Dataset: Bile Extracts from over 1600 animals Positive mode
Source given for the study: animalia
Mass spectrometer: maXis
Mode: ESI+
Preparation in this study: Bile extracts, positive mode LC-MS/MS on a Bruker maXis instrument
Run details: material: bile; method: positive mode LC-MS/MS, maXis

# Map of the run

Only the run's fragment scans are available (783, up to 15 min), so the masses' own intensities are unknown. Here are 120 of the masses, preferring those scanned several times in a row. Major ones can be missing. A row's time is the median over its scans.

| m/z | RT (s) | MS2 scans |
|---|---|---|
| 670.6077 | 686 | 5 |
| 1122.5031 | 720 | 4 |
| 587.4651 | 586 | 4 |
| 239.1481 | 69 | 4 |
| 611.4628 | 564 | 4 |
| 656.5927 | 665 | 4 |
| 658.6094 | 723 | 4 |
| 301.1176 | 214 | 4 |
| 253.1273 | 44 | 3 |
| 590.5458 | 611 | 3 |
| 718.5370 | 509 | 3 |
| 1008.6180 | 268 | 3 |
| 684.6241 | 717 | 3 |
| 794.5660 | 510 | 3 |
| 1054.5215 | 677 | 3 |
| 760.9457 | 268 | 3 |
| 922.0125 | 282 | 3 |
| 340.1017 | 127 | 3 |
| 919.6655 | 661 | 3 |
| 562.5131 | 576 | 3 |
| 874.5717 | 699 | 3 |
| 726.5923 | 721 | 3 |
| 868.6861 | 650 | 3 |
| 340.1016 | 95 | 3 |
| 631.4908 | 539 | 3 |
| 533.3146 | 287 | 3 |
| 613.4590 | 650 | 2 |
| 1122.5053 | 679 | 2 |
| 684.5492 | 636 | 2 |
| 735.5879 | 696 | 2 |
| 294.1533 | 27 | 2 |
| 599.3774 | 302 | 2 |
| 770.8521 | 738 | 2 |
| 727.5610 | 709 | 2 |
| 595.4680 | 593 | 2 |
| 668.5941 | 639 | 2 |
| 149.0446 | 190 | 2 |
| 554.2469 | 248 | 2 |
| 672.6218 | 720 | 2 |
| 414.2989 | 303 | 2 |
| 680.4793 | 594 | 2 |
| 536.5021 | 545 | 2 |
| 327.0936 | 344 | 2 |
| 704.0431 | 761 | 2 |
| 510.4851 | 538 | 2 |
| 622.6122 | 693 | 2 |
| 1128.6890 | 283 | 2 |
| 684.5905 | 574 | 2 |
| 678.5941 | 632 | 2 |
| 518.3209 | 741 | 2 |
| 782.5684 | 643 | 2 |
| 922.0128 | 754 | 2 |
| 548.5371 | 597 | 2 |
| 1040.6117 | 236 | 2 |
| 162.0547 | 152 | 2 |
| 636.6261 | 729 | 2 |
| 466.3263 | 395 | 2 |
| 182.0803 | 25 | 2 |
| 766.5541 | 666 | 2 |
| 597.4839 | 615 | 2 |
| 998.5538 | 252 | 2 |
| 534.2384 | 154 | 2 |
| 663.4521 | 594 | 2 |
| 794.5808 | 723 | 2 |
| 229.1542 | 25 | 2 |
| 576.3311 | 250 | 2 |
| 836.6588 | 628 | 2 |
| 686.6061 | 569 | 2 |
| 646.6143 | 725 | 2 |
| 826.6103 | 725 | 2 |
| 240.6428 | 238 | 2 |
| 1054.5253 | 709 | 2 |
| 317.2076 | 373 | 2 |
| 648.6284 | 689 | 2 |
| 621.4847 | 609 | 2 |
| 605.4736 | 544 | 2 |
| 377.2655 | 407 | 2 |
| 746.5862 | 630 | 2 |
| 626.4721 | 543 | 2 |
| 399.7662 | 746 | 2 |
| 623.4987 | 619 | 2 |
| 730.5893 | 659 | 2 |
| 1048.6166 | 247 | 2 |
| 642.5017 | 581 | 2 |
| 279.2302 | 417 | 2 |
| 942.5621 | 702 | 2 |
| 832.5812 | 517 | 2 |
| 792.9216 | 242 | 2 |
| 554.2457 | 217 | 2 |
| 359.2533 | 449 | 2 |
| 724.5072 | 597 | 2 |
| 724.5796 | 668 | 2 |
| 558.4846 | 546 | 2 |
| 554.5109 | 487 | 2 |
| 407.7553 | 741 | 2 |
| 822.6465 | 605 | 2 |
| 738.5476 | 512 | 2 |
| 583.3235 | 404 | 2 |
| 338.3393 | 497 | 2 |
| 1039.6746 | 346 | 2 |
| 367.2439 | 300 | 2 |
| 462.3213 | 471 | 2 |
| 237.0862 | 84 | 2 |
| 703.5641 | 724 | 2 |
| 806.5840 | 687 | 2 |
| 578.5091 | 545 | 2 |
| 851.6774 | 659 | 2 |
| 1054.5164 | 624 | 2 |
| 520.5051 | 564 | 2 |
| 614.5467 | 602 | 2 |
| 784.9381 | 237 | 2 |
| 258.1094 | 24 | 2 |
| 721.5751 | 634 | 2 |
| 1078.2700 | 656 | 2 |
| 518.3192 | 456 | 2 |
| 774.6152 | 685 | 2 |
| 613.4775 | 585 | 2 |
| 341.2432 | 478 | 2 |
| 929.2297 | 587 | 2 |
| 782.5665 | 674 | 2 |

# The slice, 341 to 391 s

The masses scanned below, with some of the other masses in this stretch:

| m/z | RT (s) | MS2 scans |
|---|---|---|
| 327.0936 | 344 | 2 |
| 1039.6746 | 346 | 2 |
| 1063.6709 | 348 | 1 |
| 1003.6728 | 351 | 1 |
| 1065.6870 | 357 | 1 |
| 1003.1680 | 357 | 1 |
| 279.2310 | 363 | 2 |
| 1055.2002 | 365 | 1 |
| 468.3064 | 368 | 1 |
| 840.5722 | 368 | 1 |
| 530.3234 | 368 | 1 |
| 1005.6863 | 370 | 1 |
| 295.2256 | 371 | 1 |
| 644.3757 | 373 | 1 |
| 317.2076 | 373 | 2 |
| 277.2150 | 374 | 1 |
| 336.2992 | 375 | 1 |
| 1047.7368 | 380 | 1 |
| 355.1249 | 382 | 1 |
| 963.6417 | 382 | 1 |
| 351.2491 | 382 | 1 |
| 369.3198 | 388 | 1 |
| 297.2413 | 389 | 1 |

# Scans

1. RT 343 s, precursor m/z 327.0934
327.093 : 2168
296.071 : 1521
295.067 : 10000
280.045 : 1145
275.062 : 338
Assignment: Ion C15H14F3N2O3+, likely [M+H]+ of C15H13F3N2O3; structure open.
Possible structures for C15H13F3N2O3 [M+H]+ (probability): COC(=O)c1cccnc1Nc1ccc(OC)c(C(F)(F)F)c1, p=0.46 | something else, p=0.54

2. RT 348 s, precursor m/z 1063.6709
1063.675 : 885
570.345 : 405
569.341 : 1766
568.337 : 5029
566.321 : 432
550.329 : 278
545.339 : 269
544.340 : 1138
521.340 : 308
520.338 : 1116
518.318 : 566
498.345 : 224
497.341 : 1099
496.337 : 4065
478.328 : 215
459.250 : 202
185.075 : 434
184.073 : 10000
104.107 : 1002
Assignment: Ion formula probably C52H100N2NaO14P2+. The selected precursor is its M+2 isotope peak.

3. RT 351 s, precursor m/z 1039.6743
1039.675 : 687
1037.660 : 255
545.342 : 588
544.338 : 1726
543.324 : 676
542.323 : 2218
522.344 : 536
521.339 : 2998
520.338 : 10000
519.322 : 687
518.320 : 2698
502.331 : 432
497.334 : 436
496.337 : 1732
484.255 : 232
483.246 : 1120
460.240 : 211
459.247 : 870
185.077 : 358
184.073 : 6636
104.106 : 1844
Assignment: Ion formula probably C52H101N2O14P2+. Much of the strong signal is not assigned to this ion.

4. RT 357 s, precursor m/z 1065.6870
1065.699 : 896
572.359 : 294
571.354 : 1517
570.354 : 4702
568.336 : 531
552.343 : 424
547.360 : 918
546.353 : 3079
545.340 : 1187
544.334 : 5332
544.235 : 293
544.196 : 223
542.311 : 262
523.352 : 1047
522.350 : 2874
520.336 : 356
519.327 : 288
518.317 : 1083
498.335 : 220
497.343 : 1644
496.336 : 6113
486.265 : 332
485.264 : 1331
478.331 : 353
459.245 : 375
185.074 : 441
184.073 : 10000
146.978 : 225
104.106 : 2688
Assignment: The ion is C52H104N2NaO14P2+. A better scan would help confirm this.

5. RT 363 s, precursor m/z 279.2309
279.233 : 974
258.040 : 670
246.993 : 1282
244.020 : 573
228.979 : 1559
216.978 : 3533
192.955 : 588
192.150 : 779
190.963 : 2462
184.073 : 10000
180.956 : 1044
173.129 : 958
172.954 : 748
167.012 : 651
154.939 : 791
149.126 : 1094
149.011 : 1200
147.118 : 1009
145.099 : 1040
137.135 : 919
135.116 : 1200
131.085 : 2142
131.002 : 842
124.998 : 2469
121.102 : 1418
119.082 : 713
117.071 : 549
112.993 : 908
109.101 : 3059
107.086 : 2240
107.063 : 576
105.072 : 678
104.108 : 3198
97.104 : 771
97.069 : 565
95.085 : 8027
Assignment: Small ions: 121.102 C9H13+, 107.086 C8H11+, 104.108 C5H14NO+.

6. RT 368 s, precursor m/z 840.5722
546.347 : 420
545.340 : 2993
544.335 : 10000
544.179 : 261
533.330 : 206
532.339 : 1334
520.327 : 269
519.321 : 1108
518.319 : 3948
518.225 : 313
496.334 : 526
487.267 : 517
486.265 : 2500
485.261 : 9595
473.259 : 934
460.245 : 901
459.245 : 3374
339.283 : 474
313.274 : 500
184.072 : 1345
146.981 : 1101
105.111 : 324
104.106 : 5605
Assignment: Ion formula probably C42H82NO15+. A better scan would help confirm this.

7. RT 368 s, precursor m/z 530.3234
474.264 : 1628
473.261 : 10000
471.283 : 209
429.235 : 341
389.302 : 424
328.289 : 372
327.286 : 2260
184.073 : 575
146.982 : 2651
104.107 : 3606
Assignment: Likely the lipid LPE 22:4 (C27H48NO7P, [M+H]+). A better scan would help confirm this.

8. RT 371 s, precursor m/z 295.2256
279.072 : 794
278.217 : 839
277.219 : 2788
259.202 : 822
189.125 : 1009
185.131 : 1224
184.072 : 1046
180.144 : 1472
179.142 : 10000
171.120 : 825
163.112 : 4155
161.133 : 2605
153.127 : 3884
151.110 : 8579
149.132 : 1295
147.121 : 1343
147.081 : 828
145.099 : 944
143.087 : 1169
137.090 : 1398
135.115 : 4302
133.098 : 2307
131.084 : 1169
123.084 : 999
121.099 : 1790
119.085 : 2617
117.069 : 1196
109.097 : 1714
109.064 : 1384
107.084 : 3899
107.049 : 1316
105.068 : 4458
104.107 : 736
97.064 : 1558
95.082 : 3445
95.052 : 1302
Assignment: Ion C18H31O3+, likely [M+H]+ of C18H30O3; structure open.

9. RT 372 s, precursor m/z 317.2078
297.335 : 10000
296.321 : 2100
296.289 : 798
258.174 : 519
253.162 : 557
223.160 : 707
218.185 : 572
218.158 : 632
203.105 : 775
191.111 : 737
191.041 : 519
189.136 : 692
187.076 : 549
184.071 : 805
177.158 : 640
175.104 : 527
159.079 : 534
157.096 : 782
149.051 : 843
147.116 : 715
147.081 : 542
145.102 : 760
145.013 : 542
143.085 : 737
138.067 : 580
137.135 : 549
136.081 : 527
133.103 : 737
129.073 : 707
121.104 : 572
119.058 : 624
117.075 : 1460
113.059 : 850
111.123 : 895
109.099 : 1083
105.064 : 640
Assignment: Appears at about the same time as scan 8, and together they fit one molecule, C18H30O3, as [M+H]+ there and [M+Na]+ here. That would make the ion C18H30NaO3+.

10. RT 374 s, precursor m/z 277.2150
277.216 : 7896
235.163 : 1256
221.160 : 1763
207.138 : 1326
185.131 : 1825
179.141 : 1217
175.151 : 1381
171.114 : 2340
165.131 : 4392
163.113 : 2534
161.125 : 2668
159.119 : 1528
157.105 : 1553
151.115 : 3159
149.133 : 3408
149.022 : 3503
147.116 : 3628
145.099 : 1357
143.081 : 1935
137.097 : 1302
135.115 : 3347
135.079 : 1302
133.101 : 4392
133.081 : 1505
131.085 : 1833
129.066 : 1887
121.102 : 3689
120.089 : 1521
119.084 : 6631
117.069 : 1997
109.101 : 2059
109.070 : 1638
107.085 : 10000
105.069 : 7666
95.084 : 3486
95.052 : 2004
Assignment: Appears at about the same time as scan 8, and together they fit one molecule, C18H30O3, as [M+H]+ there and [M+H-H2O]+ here. The ion is then C18H29O2+.

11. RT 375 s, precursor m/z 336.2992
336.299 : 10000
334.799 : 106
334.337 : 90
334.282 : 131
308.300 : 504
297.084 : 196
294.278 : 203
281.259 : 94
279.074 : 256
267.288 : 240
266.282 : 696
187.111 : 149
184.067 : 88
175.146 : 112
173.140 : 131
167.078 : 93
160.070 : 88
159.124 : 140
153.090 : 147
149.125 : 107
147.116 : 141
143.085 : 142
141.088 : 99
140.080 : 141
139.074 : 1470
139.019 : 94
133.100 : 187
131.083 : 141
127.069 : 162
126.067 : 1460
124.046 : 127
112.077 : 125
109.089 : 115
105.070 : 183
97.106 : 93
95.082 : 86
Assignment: Ion formula probably C20H38N3O+.

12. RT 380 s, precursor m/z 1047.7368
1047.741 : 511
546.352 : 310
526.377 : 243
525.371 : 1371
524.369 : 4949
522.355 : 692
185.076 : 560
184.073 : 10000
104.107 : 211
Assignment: Ion formula probably C52H109N2O14P2+. Class: Glycerophospholipids.

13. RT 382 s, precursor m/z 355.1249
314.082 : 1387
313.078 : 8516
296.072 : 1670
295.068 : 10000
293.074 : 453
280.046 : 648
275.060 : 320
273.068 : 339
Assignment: Ion C17H18F3N2O3+, likely [M+H]+ of C17H17F3N2O3; structure open.

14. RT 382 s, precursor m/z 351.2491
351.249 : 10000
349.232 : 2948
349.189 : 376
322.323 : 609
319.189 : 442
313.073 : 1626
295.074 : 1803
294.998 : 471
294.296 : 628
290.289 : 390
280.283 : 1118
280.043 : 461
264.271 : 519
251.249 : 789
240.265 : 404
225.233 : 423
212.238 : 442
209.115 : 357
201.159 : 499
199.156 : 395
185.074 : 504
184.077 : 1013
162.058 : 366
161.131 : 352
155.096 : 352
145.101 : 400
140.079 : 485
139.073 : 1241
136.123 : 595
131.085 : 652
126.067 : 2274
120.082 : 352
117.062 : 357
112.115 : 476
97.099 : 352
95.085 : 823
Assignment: Small ions: 97.099 C7H13+.

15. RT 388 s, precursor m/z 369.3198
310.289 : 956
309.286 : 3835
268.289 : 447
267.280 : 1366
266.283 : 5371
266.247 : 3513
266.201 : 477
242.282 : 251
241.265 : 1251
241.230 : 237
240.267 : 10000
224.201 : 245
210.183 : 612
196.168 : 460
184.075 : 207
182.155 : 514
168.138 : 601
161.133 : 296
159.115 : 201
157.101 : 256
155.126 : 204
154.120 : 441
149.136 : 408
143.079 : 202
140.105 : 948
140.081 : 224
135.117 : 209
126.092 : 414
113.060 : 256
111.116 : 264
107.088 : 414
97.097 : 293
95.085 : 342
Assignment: Formula candidates: C20H41N4O2+, score 0.13.

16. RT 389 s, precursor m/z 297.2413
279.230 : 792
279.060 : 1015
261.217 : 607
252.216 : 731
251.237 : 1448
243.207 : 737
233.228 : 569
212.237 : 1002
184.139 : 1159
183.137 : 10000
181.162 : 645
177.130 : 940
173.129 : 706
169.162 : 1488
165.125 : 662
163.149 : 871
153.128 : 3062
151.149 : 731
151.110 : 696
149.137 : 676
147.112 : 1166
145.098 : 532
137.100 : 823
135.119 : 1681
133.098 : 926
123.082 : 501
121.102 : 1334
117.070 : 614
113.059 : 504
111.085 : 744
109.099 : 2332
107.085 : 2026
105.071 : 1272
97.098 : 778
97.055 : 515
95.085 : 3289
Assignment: Ion C18H33O3+, likely [M+H]+ of C18H32O3; structure open.

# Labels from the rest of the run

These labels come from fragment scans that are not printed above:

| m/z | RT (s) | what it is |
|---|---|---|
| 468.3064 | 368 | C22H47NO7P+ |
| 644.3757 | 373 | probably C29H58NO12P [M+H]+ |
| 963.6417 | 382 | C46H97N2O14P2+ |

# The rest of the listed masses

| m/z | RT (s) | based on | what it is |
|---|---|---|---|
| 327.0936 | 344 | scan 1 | probably C15H13F3N2O3 [M+H]+ |
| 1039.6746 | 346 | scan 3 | tentatively C52H101N2O14P2+ (the spectrum may be mixed) |
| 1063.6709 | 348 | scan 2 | perhaps an isotope peak of C52H100N2NaO14P2+ |
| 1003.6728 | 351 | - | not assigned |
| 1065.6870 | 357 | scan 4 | probably C52H104N2NaO14P2+ |
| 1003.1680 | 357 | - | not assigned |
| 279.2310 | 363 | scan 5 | not assigned |
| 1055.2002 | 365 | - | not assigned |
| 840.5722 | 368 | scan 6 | tentatively C42H82NO15+ |
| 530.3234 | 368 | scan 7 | likely LPE 22:4, C27H48NO7P [M+H]+ |
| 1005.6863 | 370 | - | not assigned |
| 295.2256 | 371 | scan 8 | probably C18H30O3 [M+H]+ |
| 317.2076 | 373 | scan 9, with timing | probably [M+Na]+ of the molecule that gives 295.2256 (C18H30O3) |
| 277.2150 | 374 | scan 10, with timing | probably [M+H-H2O]+ of the molecule that gives 295.2256 (C18H30O3) |
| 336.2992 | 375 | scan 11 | tentatively C20H38N3O+ |
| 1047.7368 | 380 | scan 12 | tentatively C52H109N2O14P2+ |
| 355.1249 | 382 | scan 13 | probably C17H17F3N2O3 [M+H]+ |
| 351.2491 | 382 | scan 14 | not assigned |
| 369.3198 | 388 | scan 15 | not assigned |
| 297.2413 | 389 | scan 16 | probably C18H32O3 [M+H]+ |

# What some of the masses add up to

- At 371 s, 3 masses probably come from one molecule, C18H30O3: 295.2256 [M+H]+, 317.2076 [M+Na]+ and 277.2150 [M+H-H2O]+.